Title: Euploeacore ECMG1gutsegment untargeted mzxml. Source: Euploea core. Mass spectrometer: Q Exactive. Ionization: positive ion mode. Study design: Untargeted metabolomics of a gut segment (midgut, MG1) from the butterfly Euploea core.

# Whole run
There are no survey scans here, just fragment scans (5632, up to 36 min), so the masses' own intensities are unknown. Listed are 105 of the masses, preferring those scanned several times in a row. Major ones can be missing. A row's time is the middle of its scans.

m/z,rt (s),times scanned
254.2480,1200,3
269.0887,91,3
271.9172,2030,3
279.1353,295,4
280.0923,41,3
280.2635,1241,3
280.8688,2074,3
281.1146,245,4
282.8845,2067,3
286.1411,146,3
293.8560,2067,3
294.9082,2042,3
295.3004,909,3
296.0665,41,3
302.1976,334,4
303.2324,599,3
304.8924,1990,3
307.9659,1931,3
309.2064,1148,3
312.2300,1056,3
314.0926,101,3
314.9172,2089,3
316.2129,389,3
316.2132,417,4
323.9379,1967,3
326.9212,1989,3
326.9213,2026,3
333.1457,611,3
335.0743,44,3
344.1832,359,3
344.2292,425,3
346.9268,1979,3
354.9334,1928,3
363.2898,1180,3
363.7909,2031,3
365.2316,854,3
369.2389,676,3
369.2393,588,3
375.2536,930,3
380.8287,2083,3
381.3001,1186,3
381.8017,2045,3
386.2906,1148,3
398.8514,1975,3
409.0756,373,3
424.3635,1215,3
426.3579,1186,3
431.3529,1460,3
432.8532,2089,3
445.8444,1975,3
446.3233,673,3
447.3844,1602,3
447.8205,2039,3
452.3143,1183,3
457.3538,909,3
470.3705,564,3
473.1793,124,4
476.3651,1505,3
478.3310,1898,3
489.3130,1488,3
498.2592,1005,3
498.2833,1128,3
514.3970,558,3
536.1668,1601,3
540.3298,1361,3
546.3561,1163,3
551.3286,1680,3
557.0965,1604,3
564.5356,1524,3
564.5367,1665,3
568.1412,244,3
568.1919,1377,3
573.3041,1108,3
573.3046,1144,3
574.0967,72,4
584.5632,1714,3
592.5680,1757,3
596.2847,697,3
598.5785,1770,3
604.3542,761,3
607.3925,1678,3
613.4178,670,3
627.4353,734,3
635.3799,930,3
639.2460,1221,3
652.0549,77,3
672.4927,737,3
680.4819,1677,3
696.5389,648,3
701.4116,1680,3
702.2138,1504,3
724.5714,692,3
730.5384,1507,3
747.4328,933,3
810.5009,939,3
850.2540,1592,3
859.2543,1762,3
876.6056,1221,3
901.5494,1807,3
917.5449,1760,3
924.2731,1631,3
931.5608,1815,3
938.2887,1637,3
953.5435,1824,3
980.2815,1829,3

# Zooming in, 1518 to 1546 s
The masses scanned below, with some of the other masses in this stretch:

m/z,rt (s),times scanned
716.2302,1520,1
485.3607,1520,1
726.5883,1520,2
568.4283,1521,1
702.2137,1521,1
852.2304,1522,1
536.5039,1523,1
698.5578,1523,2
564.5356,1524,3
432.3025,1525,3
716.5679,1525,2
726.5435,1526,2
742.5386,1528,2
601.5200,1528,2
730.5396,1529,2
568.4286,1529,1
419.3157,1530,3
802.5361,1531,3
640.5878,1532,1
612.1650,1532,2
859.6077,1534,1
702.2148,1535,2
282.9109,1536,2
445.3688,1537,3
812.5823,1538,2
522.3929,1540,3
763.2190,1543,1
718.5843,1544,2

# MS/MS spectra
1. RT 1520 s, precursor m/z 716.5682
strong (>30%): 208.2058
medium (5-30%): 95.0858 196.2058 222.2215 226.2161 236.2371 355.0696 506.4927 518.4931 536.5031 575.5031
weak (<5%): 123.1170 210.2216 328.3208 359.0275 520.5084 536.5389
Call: Likely the lipid HexCer 34:1;O3 (C40H77NO9, [M+H]+). Confidence 0.90.
Fragment ions: 575.5031 C37H67O4+; 536.5031 C34H66NO3+; 518.4931 C34H64NO2+; 506.4927 C33H64NO2+; 328.3208 C20H42NO2+; 236.2371 C16H30N+; 226.2161 C14H28NO+; 222.2215 C15H28N+; 208.2058 C14H26N+; 196.2058 C13H26N+; 95.0858 C7H11+

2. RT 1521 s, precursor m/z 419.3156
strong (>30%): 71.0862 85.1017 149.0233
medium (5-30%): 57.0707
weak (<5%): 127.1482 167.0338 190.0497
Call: C26H43O4+; most likely C26H42O4 as [M+H]+. No structure assigned. Confidence 0.99. Likely class: Benzene and substituted derivatives.
Fragment ions: 149.0233 C8H5O3+; 85.1017 C6H13+; 71.0862 C5H11+; 57.0707 C4H9+

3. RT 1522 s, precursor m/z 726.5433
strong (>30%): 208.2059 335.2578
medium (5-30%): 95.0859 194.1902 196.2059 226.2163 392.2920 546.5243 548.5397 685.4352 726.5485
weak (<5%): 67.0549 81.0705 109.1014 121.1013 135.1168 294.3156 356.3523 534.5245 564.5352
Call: C41H77NO7P+; most likely C41H76NO7P as [M+H]+. No structure assigned. Confidence 0.99.
Fragment ions: 726.5485 C41H77NO7P+ (precursor); 548.5397 C36H70NO2+; 546.5243 C36H68NO2+; 392.2920 C20H43NO4P+; 335.2578 C21H35O3+; 294.3156 C20H40N+; 226.2163 C14H28NO+; 208.2059 C14H26N+; 196.2059 C13H26N+; 194.1902 C13H24N+; 121.1013 C9H13+; 109.1014 C8H13+; 95.0859 C7H11+; 81.0705 C6H9+

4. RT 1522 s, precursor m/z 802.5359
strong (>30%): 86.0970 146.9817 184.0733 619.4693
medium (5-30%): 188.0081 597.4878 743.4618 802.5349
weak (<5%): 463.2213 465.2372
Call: C44H78NNaO8P+; most likely C44H78NO8P as [M+Na]+. No structure assigned. Confidence 0.93. Likely class: Glycerophospholipids.
Fragment ions: 802.5349 C44H78NNaO8P+ (precursor); 743.4618 C41H69NaO8P+; 188.0081 C4H8NNaO4P+; 146.9817 C2H5NaO4P+; 86.0970 C5H12N+

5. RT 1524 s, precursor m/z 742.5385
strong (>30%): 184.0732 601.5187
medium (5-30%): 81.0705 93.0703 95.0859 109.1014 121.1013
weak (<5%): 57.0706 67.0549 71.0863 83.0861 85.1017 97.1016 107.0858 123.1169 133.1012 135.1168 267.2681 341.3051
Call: The ion is C41H77NO8P+. Confidence 1.00. Likely class: Glycerophospholipids.
Fragment ions: 601.5187 C39H69O4+; 184.0732 C5H15NO4P+; 123.1169 C9H15+; 121.1013 C9H13+; 109.1014 C8H13+; 107.0858 C8H11+; 97.1016 C7H13+; 95.0859 C7H11+; 93.0703 C7H9+; 81.0705 C6H9+; 71.0863 C5H11+; 57.0706 C4H9+

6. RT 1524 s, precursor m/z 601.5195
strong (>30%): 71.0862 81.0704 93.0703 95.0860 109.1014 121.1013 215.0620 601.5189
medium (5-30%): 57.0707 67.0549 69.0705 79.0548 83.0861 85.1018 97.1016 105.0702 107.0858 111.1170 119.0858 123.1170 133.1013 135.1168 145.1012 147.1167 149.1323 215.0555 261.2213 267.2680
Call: Tentative composition C39H69O4+.
Fragment ions: 601.5189 C39H69O4+ (precursor); 267.2680 C18H35O+; 261.2213 C18H29O+; 149.1323 C11H17+; 147.1167 C11H15+; 145.1012 C11H13+; 135.1168 C10H15+; 133.1013 C10H13+; 123.1170 C9H15+; 121.1013 C9H13+; 119.0858 C9H11+; 111.1170 C8H15+; 109.1014 C8H13+; 107.0858 C8H11+; 105.0702 C8H9+; 97.1016 C7H13+; 95.0860 C7H11+; 93.0703 C7H9+; 85.1018 C6H13+; 83.0861 C6H11+; 81.0704 C6H9+; 79.0548 C6H7+; 71.0862 C5H11+; 69.0705 C5H9+; 67.0549 C5H7+; 57.0707 C4H9+

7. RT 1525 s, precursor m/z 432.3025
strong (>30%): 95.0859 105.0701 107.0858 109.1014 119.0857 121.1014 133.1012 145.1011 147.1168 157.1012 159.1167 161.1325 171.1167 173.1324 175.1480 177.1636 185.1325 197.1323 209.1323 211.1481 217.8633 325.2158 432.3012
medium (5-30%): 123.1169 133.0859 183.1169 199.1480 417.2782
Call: By mass alone: 173.1324 C13H17+, 171.1167 C13H15+, 161.1325 C12H17+, 159.1167 C12H15+, 157.1012 C12H13+, 147.1168 C11H15+, 145.1011 C11H13+, 133.1012 C10H13+, 123.1169 C9H15+, 121.1014 C9H13+, 119.0857 C9H11+, 109.1014 C8H13+, 107.0858 C8H11+, 105.0701 C8H9+, 95.0859 C7H11+.

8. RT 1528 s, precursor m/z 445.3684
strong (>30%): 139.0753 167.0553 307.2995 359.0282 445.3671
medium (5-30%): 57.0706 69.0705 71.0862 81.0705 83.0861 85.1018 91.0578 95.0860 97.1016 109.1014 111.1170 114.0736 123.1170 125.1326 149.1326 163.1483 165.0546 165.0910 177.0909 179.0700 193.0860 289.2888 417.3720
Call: C29H49O3+; most likely C29H48O3 as [M+H]+. No structure assigned. Confidence 0.74.
Fragment ions: 445.3671 C29H49O3+ (precursor); 417.3720 C28H49O2+; 307.2995 C21H39O+; 289.2888 C21H37+; 193.0860 C11H13O3+; 179.0700 C10H11O3+; 177.0909 C11H13O2+; 165.0910 C10H13O2+; 165.0546 C9H9O3+; 163.1483 C12H19+; 149.1326 C11H17+; 139.0753 C8H11O2+; 125.1326 C9H17+; 123.1170 C9H15+; 111.1170 C8H15+; 109.1014 C8H13+; 97.1016 C7H13+; 95.0860 C7H11+; 85.1018 C6H13+; 83.0861 C6H11+; 81.0705 C6H9+; 71.0862 C5H11+; 69.0705 C5H9+; 57.0706 C4H9+
Structure candidates for C29H48O3 [M+H]+, most likely first: CCCCCCCCCCCCCCCCCCC=CC(=O)c1ccc(OC)c(OC)c1 (in silico), p=10%; CC(=CC(=O)c1c(C)c(O)c(C)c(C)c1O)CCCC(C)CCCC(C)CCCC(C)C, p=7%; something else, p=83%

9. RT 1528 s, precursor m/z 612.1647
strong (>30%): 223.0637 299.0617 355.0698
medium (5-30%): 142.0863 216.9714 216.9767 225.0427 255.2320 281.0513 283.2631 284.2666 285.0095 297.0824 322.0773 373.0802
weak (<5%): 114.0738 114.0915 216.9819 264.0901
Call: Reads as siloxane background ion. Confidence 0.95.

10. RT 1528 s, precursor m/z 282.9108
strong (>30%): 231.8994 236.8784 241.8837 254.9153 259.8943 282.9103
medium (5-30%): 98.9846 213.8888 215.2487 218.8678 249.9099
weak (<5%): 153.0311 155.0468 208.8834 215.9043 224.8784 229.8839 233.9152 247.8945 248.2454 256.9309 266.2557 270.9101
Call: Reads as inorganic or metal-containing ion. Confidence 0.80.

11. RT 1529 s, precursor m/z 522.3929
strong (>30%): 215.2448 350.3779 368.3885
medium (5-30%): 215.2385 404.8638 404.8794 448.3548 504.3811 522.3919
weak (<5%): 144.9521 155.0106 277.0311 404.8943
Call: Tentatively the lipid LPE O-22:1 (C27H56NO6P, [M+H]+). Confidence 0.86.
Fragment ions: 522.3919 C27H57NO6P+ (precursor); 504.3811 C27H55NO5P+; 448.3548 C24H51NO4P+; 368.3885 C24H50NO+; 350.3779 C24H48N+

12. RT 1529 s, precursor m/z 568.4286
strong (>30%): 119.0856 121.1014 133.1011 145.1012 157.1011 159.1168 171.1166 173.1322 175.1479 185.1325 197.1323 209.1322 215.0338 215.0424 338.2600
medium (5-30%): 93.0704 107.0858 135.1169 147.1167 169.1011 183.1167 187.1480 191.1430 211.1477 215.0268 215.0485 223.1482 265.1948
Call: By mass alone: 173.1322 C13H17+, 171.1166 C13H15+, 169.1011 C13H13+, 159.1168 C12H15+, 157.1011 C12H13+, 147.1167 C11H15+, 145.1012 C11H13+, 135.1169 C10H15+, 133.1011 C10H13+, 121.1014 C9H13+, 119.0856 C9H11+, 107.0858 C8H11+, 93.0704 C7H9+.

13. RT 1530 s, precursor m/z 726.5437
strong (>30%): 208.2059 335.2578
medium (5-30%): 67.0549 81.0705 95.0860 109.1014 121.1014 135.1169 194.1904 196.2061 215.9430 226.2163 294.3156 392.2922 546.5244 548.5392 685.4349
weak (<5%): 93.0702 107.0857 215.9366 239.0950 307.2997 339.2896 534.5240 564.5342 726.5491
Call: C41H77NO7P+; most likely C41H76NO7P as [M+H]+. No structure assigned. Confidence 0.99.
Fragment ions: 726.5491 C41H77NO7P+ (precursor); 564.5342 C36H70NO3+; 548.5392 C36H70NO2+; 546.5244 C36H68NO2+; 534.5240 C35H68NO2+; 392.2922 C20H43NO4P+; 335.2578 C21H35O3+; 294.3156 C20H40N+; 226.2163 C14H28NO+; 208.2059 C14H26N+; 196.2061 C13H26N+; 194.1904 C13H24N+; 135.1169 C10H15+; 121.1014 C9H13+; 109.1014 C8H13+; 95.0860 C7H11+; 93.0702 C7H9+; 81.0705 C6H9+; 67.0549 C5H7+

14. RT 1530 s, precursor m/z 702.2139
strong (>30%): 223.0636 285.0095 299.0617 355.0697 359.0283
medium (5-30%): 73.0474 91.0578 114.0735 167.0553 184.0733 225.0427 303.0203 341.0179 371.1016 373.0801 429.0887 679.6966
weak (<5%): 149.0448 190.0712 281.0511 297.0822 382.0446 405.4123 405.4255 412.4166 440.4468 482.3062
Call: Reads as siloxane background ion. Confidence 0.95.

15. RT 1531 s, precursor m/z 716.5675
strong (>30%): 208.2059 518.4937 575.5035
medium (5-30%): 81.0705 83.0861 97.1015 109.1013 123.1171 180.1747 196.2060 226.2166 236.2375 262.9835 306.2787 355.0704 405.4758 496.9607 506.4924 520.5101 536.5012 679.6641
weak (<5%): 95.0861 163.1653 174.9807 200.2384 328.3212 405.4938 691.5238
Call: Likely the lipid HexCer 34:1;O3 (C40H77NO9, [M+H]+). Confidence 0.81.
Fragment ions: 575.5035 C37H67O4+; 520.5101 C34H66NO2+; 518.4937 C34H64NO2+; 506.4924 C33H64NO2+; 328.3212 C20H42NO2+; 306.2787 C20H36NO+; 236.2375 C16H30N+; 226.2166 C14H28NO+; 208.2059 C14H26N+; 200.2384 C13H30N+; 196.2060 C13H26N+; 180.1747 C12H22N+; 123.1171 C9H15+; 109.1013 C8H13+; 97.1015 C7H13+; 95.0861 C7H11+; 83.0861 C6H11+; 81.0705 C6H9+

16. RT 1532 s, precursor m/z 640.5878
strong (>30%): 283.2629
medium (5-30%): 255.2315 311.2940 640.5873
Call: Tentative composition C39H78NO5+.
Fragment ions: 640.5873 C39H78NO5+ (precursor); 311.2940 C20H39O2+; 283.2629 C18H35O2+; 255.2315 C16H31O2+

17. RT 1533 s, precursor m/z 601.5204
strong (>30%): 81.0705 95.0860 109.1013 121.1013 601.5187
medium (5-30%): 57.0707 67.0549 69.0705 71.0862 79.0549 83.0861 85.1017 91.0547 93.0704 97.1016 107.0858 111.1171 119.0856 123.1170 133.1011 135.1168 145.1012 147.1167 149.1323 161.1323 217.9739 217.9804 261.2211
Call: C39H69O4+; most likely C39H70O5 as [M+H-H2O]+. No structure assigned. Confidence 0.89. Likely class: Glycerolipids.
Fragment ions: 601.5187 C39H69O4+ (precursor); 261.2211 C18H29O+; 161.1323 C12H17+; 149.1323 C11H17+; 147.1167 C11H15+; 145.1012 C11H13+; 135.1168 C10H15+; 133.1011 C10H13+; 123.1170 C9H15+; 121.1013 C9H13+; 119.0856 C9H11+; 111.1171 C8H15+; 109.1013 C8H13+; 107.0858 C8H11+; 97.1016 C7H13+; 95.0860 C7H11+; 93.0704 C7H9+; 91.0547 C7H7+; 85.1017 C6H13+; 83.0861 C6H11+; 81.0705 C6H9+; 79.0549 C6H7+; 71.0862 C5H11+; 69.0705 C5H9+; 67.0549 C5H7+; 57.0707 C4H9+

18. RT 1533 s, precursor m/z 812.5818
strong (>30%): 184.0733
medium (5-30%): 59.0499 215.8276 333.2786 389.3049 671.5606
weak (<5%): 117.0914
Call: Tentative composition C45H83NO9P+. Confidence 0.77.
Fragment ions: 671.5606 C43H75O5+; 389.3049 C25H41O3+; 333.2786 C22H37O2+; 184.0733 C5H15NO4P+; 59.0499 C3H7O+

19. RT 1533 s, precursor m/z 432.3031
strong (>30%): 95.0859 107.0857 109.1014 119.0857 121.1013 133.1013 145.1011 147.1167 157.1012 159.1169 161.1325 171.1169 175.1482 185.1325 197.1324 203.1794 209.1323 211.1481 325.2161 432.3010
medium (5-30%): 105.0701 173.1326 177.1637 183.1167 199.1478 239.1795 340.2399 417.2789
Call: Tentative formulas, best first: C27H43ClNO+, score 0.19. By mass alone: 173.1326 C13H17+, 171.1169 C13H15+, 161.1325 C12H17+, 159.1169 C12H15+, 157.1012 C12H13+, 147.1167 C11H15+, 145.1011 C11H13+, 133.1013 C10H13+, 121.1013 C9H13+, 119.0857 C9H11+, 109.1014 C8H13+, 107.0857 C8H11+, 105.0701 C8H9+, 95.0859 C7H11+.

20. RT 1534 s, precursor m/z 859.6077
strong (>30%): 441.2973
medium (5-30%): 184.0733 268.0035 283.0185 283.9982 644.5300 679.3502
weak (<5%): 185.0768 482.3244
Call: Tentatively Diisononyl phthalate, CC(C)CCCCCCOC(=O)c1ccccc1C(=O)OCCCCCCC(C)C or a related isomer (C26H42O4, [2M+Na]+). Confidence 0.54. Likely class: Benzene and substituted derivatives. Another ion of the same compound would help confirm this.
Fragment ions: 441.2973 C26H42NaO4+

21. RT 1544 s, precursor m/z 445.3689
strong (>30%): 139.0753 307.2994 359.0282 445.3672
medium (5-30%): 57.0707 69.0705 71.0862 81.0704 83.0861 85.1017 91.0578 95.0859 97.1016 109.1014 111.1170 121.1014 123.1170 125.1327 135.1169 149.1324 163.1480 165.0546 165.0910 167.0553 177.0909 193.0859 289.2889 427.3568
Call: C29H49O3+; most likely C29H48O3 as [M+H]+. No structure assigned. Confidence 0.75.
Fragment ions: 445.3672 C29H49O3+ (precursor); 427.3568 C29H47O2+; 307.2994 C21H39O+; 289.2889 C21H37+; 193.0859 C11H13O3+; 177.0909 C11H13O2+; 165.0910 C10H13O2+; 165.0546 C9H9O3+; 163.1480 C12H19+; 149.1324 C11H17+; 139.0753 C8H11O2+; 135.1169 C10H15+; 125.1327 C9H17+; 123.1170 C9H15+; 121.1014 C9H13+; 111.1170 C8H15+; 109.1014 C8H13+; 97.1016 C7H13+; 95.0859 C7H11+; 85.1017 C6H13+; 83.0861 C6H11+; 81.0704 C6H9+; 71.0862 C5H11+; 69.0705 C5H9+; 57.0707 C4H9+
Structure candidates for C29H48O3 [M+H]+, most likely first: CCCCCCCCCCCCCCCCCCC=CC(=O)c1ccc(OC)c(OC)c1 (in silico), p=10%; CC(=CC(=O)c1c(C)c(O)c(C)c(C)c1O)CCCC(C)CCCC(C)CCCC(C)C, p=7%; something else, p=83%

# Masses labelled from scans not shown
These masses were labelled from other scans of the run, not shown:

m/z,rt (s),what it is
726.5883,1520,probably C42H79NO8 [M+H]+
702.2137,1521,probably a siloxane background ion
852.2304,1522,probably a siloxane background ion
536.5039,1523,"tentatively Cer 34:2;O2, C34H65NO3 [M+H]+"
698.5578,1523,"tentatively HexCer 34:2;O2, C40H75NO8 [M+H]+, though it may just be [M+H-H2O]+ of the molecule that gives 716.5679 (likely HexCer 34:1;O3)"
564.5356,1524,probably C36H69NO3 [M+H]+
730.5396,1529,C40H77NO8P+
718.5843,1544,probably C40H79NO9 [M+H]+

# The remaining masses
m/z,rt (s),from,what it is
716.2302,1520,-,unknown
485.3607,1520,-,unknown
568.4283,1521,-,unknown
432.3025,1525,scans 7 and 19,unknown
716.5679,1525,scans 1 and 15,"likely HexCer 34:1;O3, C40H77NO9 [M+H]+"
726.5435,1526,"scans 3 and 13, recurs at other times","probably C41H76NO7P [M+H]+ (perhaps background, or a peak's tail)"
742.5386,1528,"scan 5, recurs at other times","C41H77NO8P+ (perhaps background, or a peak's tail)"
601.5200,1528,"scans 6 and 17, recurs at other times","probably C39H70O5 [M+H-H2O]+ (perhaps background, or a peak's tail)"
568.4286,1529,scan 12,unknown
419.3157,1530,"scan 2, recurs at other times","probably C26H42O4 [M+H]+ (perhaps background, or a peak's tail)"
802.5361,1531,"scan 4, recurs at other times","probably C44H78NO8P [M+Na]+ (perhaps background, or a peak's tail)"
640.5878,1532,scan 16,tentatively C39H78NO5+
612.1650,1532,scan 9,probably a siloxane background ion
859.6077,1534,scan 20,"tentatively Diisononyl phthalate or an isomer, C26H42O4 [2M+Na]+, usually a lab contaminant"
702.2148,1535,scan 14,probably a siloxane background ion
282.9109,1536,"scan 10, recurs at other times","probably an inorganic or metal-containing ion (perhaps background, or a peak's tail)"
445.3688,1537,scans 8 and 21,probably C29H48O3 [M+H]+
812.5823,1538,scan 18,tentatively C45H83NO9P+
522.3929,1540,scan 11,"tentatively LPE O-22:1, C27H56NO6P [M+H]+"
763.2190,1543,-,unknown